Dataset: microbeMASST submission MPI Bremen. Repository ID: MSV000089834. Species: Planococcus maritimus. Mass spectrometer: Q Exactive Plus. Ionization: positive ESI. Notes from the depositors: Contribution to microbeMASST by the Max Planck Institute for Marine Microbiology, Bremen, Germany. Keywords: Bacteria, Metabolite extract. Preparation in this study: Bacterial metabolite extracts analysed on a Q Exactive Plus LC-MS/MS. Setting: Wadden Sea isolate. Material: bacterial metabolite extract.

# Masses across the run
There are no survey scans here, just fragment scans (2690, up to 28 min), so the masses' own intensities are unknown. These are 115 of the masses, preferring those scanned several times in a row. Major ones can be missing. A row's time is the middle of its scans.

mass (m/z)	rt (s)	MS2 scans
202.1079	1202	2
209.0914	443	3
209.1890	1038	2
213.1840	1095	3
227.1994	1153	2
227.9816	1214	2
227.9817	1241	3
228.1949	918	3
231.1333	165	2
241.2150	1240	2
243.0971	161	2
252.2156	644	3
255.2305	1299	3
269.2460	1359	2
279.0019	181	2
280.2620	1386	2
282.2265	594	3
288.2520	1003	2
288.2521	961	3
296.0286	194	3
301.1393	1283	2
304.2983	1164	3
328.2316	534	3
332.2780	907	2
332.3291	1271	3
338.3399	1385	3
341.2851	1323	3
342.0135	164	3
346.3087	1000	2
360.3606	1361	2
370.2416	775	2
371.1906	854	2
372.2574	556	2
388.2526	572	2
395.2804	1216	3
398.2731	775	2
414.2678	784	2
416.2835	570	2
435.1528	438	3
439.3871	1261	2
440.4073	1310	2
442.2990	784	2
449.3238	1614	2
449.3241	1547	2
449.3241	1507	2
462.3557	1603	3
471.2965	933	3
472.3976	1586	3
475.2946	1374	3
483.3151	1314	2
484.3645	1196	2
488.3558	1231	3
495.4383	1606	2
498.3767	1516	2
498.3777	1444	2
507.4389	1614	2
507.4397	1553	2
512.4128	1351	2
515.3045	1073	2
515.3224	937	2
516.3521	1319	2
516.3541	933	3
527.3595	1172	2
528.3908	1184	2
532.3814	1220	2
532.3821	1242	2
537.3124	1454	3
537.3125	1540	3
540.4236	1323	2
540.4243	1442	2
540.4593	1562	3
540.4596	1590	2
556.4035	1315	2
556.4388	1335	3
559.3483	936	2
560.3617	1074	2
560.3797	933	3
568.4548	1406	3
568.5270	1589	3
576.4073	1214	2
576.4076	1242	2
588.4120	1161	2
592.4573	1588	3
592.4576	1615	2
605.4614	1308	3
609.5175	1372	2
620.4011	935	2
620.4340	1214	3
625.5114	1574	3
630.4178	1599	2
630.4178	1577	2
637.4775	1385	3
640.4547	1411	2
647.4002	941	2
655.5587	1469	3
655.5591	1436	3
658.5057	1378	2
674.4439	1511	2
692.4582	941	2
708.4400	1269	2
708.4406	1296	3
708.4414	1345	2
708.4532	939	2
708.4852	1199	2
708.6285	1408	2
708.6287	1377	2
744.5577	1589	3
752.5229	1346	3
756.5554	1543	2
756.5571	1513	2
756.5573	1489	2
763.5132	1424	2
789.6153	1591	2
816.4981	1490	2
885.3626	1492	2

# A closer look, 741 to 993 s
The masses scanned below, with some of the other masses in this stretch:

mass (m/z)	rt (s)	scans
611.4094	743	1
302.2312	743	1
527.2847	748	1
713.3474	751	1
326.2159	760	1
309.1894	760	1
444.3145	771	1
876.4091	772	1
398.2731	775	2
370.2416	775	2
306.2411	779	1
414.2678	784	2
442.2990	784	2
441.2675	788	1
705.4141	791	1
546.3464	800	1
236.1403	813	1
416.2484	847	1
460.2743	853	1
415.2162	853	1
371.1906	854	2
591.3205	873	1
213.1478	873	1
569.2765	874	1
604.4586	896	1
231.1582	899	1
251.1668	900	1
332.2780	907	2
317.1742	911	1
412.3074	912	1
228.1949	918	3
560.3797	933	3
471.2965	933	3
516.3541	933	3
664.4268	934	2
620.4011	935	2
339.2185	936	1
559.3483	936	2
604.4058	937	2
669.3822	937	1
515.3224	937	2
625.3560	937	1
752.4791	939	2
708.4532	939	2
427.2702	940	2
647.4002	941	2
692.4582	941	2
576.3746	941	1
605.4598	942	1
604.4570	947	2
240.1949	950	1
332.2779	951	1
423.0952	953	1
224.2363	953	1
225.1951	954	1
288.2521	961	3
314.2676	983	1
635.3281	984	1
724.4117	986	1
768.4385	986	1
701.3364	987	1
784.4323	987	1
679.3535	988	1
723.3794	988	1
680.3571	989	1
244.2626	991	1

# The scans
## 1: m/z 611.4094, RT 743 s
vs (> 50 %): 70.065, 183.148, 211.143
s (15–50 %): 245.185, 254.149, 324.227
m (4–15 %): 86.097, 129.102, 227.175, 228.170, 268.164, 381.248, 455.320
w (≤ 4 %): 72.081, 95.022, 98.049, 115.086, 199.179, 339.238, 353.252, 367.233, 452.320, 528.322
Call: Tentative composition C30H55N6O7+.
Assigned peaks: 70.065 C4H8N+; 86.097 C5H12N+; 129.102 C6H13N2O+; 183.148 C10H19N2O+; 211.143 C11H19N2O2+; 227.175 C12H23N2O2+; 228.170 C11H22N3O2+; 245.185 C12H25N2O3+; 324.227 C17H30N3O3+; 381.248 C19H33N4O4+; 455.320 C23H43N4O5+
Possible structures for C30H54N6O7 [M+H]+ (probability): 16% CCC(C)C(N)C(=O)N1CCCC1C(=O)NC(C(=O)NCC(=O)NC(CC(C)C)C(=O)NC(C(=O)O)C(C)CC)C(C)C; 84% none of these

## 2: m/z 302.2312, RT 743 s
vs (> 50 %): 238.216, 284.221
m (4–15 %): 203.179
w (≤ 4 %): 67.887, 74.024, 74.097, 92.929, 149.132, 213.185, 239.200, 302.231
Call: Likely 2-aminohexadecanedioic acid, NC(CCCCCCCCCCCCCC(=O)O)C(=O)O or a close isomer (C16H31NO4, [M+H]+). Likely class: Carboxylic acids and derivatives.
Assigned peaks: 203.179 C15H23+; 238.216 C15H28NO+; 284.221 C16H30NO3+; 302.231 precursor

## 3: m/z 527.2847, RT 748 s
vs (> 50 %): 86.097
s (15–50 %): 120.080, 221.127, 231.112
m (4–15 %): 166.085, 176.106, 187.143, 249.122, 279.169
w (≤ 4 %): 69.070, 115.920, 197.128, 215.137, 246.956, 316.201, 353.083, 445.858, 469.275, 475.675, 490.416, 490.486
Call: Small ions: 120.080 C8H10N+, 86.097 C5H12N+.

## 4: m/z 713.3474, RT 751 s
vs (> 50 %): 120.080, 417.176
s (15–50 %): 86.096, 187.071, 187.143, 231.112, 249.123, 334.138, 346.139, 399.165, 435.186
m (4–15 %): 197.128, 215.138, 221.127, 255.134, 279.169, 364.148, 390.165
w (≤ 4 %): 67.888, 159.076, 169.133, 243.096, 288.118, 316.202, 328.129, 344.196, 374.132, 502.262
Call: Tentative composition C35H49N6O10+.
Assigned peaks: 86.096 C5H12N+; 120.080 C8H10N+; 187.071 C7H11N2O4+; 187.143 C9H19N2O2+; 197.128 C10H17N2O2+; 215.138 C10H19N2O3+; 221.127 C12H17N2O2+; 231.112 C13H15N2O2+; 249.123 C13H17N2O3+; 279.169 C15H23N2O3+; 346.139 C17H20N3O5+; 390.165 C19H24N3O6+; 435.186 C20H27N4O7+

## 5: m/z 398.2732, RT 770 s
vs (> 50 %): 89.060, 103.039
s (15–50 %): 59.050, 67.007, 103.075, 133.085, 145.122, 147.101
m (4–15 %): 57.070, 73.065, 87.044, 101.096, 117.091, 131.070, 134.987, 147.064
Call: Likely formula C18H36O8 ([M+NH4]+, ion C18H40NO8+). Likely class: Carboxylic acids and derivatives.
Assigned peaks: 57.070 C4H9+; 59.050 C3H7O+; 73.065 C4H9O+; 87.044 C4H7O2+; 89.060 C4H9O2+; 101.096 C6H13O+; 103.039 C4H7O3+; 103.075 C5H11O2+; 117.091 C6H13O2+; 131.070 C6H11O3+; 133.085 C6H13O3+; 145.122 C8H17O2+; 147.101 C7H15O3+

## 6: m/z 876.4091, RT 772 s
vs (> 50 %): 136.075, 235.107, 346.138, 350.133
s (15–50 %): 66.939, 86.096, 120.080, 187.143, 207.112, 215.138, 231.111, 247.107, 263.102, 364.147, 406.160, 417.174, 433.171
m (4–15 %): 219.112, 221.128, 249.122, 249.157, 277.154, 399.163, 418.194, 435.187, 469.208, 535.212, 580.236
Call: Small ions: 120.080 C8H10N+, 86.096 C5H12N+.

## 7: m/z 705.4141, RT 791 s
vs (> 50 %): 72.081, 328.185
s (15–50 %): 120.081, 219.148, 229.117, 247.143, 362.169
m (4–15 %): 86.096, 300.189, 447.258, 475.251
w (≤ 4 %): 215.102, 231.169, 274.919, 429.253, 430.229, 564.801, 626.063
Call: Tentative composition C35H57N6O9+.
Assigned peaks: 72.081 C4H10N+; 86.096 C5H12N+; 120.081 C8H10N+; 219.148 C11H17N5+•; 229.117 C10H17N2O4+; 447.258 C22H39O9+; 475.251 C19H35N6O8+

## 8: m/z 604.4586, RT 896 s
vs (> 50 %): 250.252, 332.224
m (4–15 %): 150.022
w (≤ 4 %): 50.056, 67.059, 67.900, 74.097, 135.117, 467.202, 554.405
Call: Likely formula C33H65NO6S ([M+H]+, ion C33H66NO6S+). Likely class: Fatty Acyls.
Assigned peaks: 150.022 C4H8NO3S+; 250.252 C17H32N+; 332.224 C17H34NO3S+
Possible structures for C33H65NO6S [M+H]+ (probability): 19% CC(C)CCCCCCCCCC=CC(O)C(CS(=O)(=O)O)NC(=O)C(O)CCCCCCCCCCCC(C)C (in silico); 7% CCCCCCCCCCCCC=CC(O)C(CS(=O)(=O)O)NC(=O)C(O)CCCCCCCCCCCCCC; 74% none of these

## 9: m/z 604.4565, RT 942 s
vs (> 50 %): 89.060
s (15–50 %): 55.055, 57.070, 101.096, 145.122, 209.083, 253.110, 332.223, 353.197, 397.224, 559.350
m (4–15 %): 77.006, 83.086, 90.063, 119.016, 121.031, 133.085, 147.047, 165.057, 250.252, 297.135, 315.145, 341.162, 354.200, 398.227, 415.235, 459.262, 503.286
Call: The ion is C33H66NO6S+. Likely class: Fatty Acyls. A better scan would help confirm this.
Assigned peaks: 55.055 C4H7+; 57.070 C4H9+; 77.006 C2H5OS+; 83.086 C6H11+; 101.096 C6H13O+; 119.016 C4H7O2S+; 121.031 C4H9O2S+; 145.122 C8H17O2+; 147.047 C6H11O2S+; 165.057 C6H13O3S+; 250.252 C17H32N+; 253.110 C10H21O5S+; 353.197 C16H33O6S+

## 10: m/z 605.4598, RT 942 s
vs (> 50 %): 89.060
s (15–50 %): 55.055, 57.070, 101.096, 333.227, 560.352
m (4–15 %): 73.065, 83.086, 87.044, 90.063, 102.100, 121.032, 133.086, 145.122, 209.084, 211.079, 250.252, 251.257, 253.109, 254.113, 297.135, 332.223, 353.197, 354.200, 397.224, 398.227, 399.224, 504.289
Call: Tentative composition C33H65O9+.
Assigned peaks: 55.055 C4H7+; 57.070 C4H9+; 73.065 C4H9O+; 83.086 C6H11+; 87.044 C4H7O2+; 101.096 C6H13O+; 145.122 C8H17O2+; 333.227 C17H33O6+

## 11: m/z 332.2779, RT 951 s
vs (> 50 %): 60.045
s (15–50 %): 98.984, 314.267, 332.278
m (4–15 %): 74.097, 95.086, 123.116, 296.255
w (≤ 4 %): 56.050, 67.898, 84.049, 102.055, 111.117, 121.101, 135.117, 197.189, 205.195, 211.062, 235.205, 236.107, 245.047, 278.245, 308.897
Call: Likely formula C18H37NO4 ([M+H]+, ion C18H38NO4+).
Assigned peaks: 60.045 C2H6NO+; 74.097 C4H12N+; 95.086 C7H11+; 123.116 C9H15+; 332.278 precursor
Possible structures for C18H37NO4 [M+H]+ (probability): 14% OCC(O)CCCCCCCCCCC1CCC(O)C(CO)N1; 86% none of these

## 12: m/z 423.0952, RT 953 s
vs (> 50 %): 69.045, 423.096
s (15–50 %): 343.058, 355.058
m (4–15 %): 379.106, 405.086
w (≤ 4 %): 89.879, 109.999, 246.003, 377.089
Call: Precursor loses H2O to 405.086, CO2 to 379.106. Small ions: 69.045 C3H5N2+. Ranked ion formulas (unconfirmed): C17H19N4O7S+ 0.49.

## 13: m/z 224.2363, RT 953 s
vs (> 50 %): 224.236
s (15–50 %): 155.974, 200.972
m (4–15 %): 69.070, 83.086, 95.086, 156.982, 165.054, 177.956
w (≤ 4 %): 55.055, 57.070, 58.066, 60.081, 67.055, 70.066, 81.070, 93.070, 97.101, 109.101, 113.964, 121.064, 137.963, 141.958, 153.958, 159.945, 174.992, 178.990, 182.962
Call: Tentative composition C15H30N+.

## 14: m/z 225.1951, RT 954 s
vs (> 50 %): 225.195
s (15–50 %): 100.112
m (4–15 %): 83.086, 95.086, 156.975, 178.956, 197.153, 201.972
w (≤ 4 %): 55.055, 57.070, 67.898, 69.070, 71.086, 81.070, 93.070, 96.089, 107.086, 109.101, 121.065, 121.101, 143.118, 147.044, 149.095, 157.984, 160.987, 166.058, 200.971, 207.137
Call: [M+H]+ of C13H24N2O; best candidate, uncertain: Dicyclohexylurea, O=C(NC1CCCCC1)NC1CCCCC1.
Assigned peaks: 55.055 C4H7+; 57.070 C4H9+; 69.070 C5H9+; 71.086 C5H11+; 81.070 C6H9+; 83.086 C6H11+; 93.070 C7H9+; 95.086 C7H11+; 100.112 C6H14N+; 107.086 C8H11+; 109.101 C8H13+; 121.065 C8H9O+; 121.101 C9H13+; 143.118 C7H15N2O+; 225.195 precursor
Possible structures for C13H24N2O [M+H]+ (probability): 58% Dicyclohexylurea, O=C(NC1CCCCC1)NC1CCCCC1; 42% none of these

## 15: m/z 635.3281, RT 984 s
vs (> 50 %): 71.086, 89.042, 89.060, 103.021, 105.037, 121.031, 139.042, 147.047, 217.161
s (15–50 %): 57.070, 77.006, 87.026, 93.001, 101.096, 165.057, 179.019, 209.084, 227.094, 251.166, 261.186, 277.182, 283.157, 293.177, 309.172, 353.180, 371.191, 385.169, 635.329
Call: Small ions: 101.096 C6H13O+, 89.060 C4H9O2+, 71.086 C5H11+, 57.070 C4H9+.

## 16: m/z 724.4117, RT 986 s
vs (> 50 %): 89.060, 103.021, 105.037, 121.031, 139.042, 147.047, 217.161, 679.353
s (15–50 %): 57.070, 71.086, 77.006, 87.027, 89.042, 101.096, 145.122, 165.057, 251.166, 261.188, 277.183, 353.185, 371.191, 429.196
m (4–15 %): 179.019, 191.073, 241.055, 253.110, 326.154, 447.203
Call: Small ions: 101.096 C6H13O+, 89.060 C4H9O2+, 71.086 C5H11+, 57.070 C4H9+.

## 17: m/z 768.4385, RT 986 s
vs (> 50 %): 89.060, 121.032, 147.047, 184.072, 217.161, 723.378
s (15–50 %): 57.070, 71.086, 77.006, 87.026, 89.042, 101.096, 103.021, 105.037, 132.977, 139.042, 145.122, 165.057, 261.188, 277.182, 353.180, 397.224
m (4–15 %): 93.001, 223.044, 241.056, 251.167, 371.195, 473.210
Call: Small ions: 101.096 C6H13O+, 89.060 C4H9O2+, 71.086 C5H11+, 57.070 C4H9+.

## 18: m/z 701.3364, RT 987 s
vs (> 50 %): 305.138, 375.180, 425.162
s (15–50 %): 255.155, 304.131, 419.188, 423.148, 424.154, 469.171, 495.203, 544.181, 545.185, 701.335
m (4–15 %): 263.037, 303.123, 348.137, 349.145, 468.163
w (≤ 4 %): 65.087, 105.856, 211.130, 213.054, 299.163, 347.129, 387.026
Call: Unassigned.

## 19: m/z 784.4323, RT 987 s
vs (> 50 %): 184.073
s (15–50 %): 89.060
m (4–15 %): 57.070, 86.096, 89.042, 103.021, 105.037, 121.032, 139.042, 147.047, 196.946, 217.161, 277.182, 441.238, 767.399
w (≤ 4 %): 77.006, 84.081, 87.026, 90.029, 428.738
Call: Small ions: 89.060 C4H9O2+, 86.096 C5H12N+.

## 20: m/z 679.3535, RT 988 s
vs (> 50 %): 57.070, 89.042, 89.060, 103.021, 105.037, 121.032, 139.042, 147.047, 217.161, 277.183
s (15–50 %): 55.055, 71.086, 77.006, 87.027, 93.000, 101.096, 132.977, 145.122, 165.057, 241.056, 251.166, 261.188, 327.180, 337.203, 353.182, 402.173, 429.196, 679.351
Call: Small ions: 101.096 C6H13O+, 89.060 C4H9O2+, 71.086 C5H11+, 55.055 C4H7+.

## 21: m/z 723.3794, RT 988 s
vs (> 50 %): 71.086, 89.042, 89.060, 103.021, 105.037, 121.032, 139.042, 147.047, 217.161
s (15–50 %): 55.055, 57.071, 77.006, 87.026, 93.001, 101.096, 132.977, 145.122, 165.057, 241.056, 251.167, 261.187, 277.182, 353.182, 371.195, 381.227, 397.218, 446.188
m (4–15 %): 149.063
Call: Small ions: 145.122 C8H17O2+, 101.096 C6H13O+, 89.060 C4H9O2+, 71.086 C5H11+, 55.055 C4H7+.

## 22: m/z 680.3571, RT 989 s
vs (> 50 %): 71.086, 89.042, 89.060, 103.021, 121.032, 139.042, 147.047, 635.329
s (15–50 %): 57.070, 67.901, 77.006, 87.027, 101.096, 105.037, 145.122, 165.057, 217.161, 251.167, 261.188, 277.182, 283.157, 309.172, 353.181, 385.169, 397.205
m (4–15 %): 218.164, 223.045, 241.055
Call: Small ions: 101.096 C6H13O+, 89.060 C4H9O2+, 71.086 C5H11+.

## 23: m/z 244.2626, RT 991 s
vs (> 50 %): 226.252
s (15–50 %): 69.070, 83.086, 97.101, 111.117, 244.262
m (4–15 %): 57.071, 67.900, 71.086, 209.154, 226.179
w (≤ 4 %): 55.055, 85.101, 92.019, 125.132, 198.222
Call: Tentatively the lipid SPB 15:0;O (C15H33NO, [M+H]+).
Assigned peaks: 57.071 C4H9+; 69.070 C5H9+; 71.086 C5H11+; 83.086 C6H11+; 97.101 C7H13+; 111.117 C8H15+; 226.252 C15H32N+; 244.262 precursor

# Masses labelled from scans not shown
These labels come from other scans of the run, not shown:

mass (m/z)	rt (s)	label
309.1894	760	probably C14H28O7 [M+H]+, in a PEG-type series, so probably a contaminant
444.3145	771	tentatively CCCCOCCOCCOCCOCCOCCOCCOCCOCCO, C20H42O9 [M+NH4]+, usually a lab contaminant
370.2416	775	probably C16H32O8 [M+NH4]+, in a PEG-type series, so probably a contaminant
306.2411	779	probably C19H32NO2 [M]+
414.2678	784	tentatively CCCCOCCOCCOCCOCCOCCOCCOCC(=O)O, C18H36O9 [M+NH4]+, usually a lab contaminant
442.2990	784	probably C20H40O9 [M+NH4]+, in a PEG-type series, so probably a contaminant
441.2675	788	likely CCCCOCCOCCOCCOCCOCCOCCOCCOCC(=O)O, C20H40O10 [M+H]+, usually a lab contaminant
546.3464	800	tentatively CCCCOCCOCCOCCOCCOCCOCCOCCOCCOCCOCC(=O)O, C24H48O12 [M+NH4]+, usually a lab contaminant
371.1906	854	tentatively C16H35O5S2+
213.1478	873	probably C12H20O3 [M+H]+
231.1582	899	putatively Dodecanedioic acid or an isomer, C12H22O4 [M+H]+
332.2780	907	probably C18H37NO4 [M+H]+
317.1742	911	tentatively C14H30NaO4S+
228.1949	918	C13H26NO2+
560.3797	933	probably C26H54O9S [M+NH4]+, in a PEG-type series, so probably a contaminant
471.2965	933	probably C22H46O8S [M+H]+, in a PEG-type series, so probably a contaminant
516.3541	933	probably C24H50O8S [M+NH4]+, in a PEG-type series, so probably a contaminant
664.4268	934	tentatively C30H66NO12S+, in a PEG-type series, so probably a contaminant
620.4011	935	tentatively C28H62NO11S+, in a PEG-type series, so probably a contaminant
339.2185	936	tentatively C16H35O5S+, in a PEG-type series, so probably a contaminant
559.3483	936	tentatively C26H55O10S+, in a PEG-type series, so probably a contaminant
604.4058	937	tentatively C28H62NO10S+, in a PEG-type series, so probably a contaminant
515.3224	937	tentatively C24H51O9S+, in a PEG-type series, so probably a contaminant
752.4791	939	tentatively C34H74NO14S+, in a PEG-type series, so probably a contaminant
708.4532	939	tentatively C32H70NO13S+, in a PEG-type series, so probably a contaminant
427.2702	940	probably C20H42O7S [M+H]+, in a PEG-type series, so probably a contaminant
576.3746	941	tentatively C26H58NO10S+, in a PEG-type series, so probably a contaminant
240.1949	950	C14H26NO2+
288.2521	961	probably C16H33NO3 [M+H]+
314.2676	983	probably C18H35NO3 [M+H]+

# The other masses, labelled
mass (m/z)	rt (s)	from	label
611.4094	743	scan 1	tentatively C30H55N6O7+
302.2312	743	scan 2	likely 2-aminohexadecanedioic acid or an isomer, C16H31NO4 [M+H]+
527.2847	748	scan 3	not assigned
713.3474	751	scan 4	tentatively C35H49N6O10+
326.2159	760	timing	probably [M+NH4]+ of the molecule that gives 309.1894 (C14H28O7), in a PEG-type series, so probably a contaminant
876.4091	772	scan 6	not assigned
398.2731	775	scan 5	probably C18H36O8 [M+NH4]+, in a PEG-type series, so probably a contaminant
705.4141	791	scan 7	tentatively C35H57N6O9+
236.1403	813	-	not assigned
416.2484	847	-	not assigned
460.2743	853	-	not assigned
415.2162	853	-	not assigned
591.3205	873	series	probably a PEG-type polymer or detergent, in a series 44.026 Da apart in neutral mass
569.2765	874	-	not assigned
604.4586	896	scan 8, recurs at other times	probably C33H65NO6S [M+H]+ (perhaps background, or a peak's tail)
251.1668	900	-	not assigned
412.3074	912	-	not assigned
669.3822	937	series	probably a PEG-type polymer or detergent, in a series 44.026 Da apart in neutral mass
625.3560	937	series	probably a PEG-type polymer or detergent, in a series 44.026 Da apart in neutral mass
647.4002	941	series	probably a PEG-type polymer or detergent, in a series 44.026 Da apart in neutral mass
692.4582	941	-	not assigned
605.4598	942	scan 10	tentatively C33H65O9+
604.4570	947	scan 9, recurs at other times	probably C33H66NO6S+ (perhaps background, or a peak's tail)
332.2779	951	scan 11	probably C18H37NO4 [M+H]+
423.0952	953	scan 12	not assigned
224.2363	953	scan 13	tentatively C15H30N+
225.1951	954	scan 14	tentatively Dicyclohexylurea, C13H24N2O [M+H]+, usually a lab contaminant
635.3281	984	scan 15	not assigned
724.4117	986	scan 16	not assigned
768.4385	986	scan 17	not assigned
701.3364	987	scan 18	not assigned
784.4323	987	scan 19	not assigned
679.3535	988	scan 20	not assigned
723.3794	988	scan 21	not assigned
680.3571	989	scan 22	not assigned
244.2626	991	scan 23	tentatively SPB 15:0;O, C15H33NO [M+H]+

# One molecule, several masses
- At 760 s, 2 masses probably come from one molecule, C14H28O7, in a PEG-type series, so probably a contaminant: 309.1894 [M+H]+ and 326.2159 [M+NH4]+.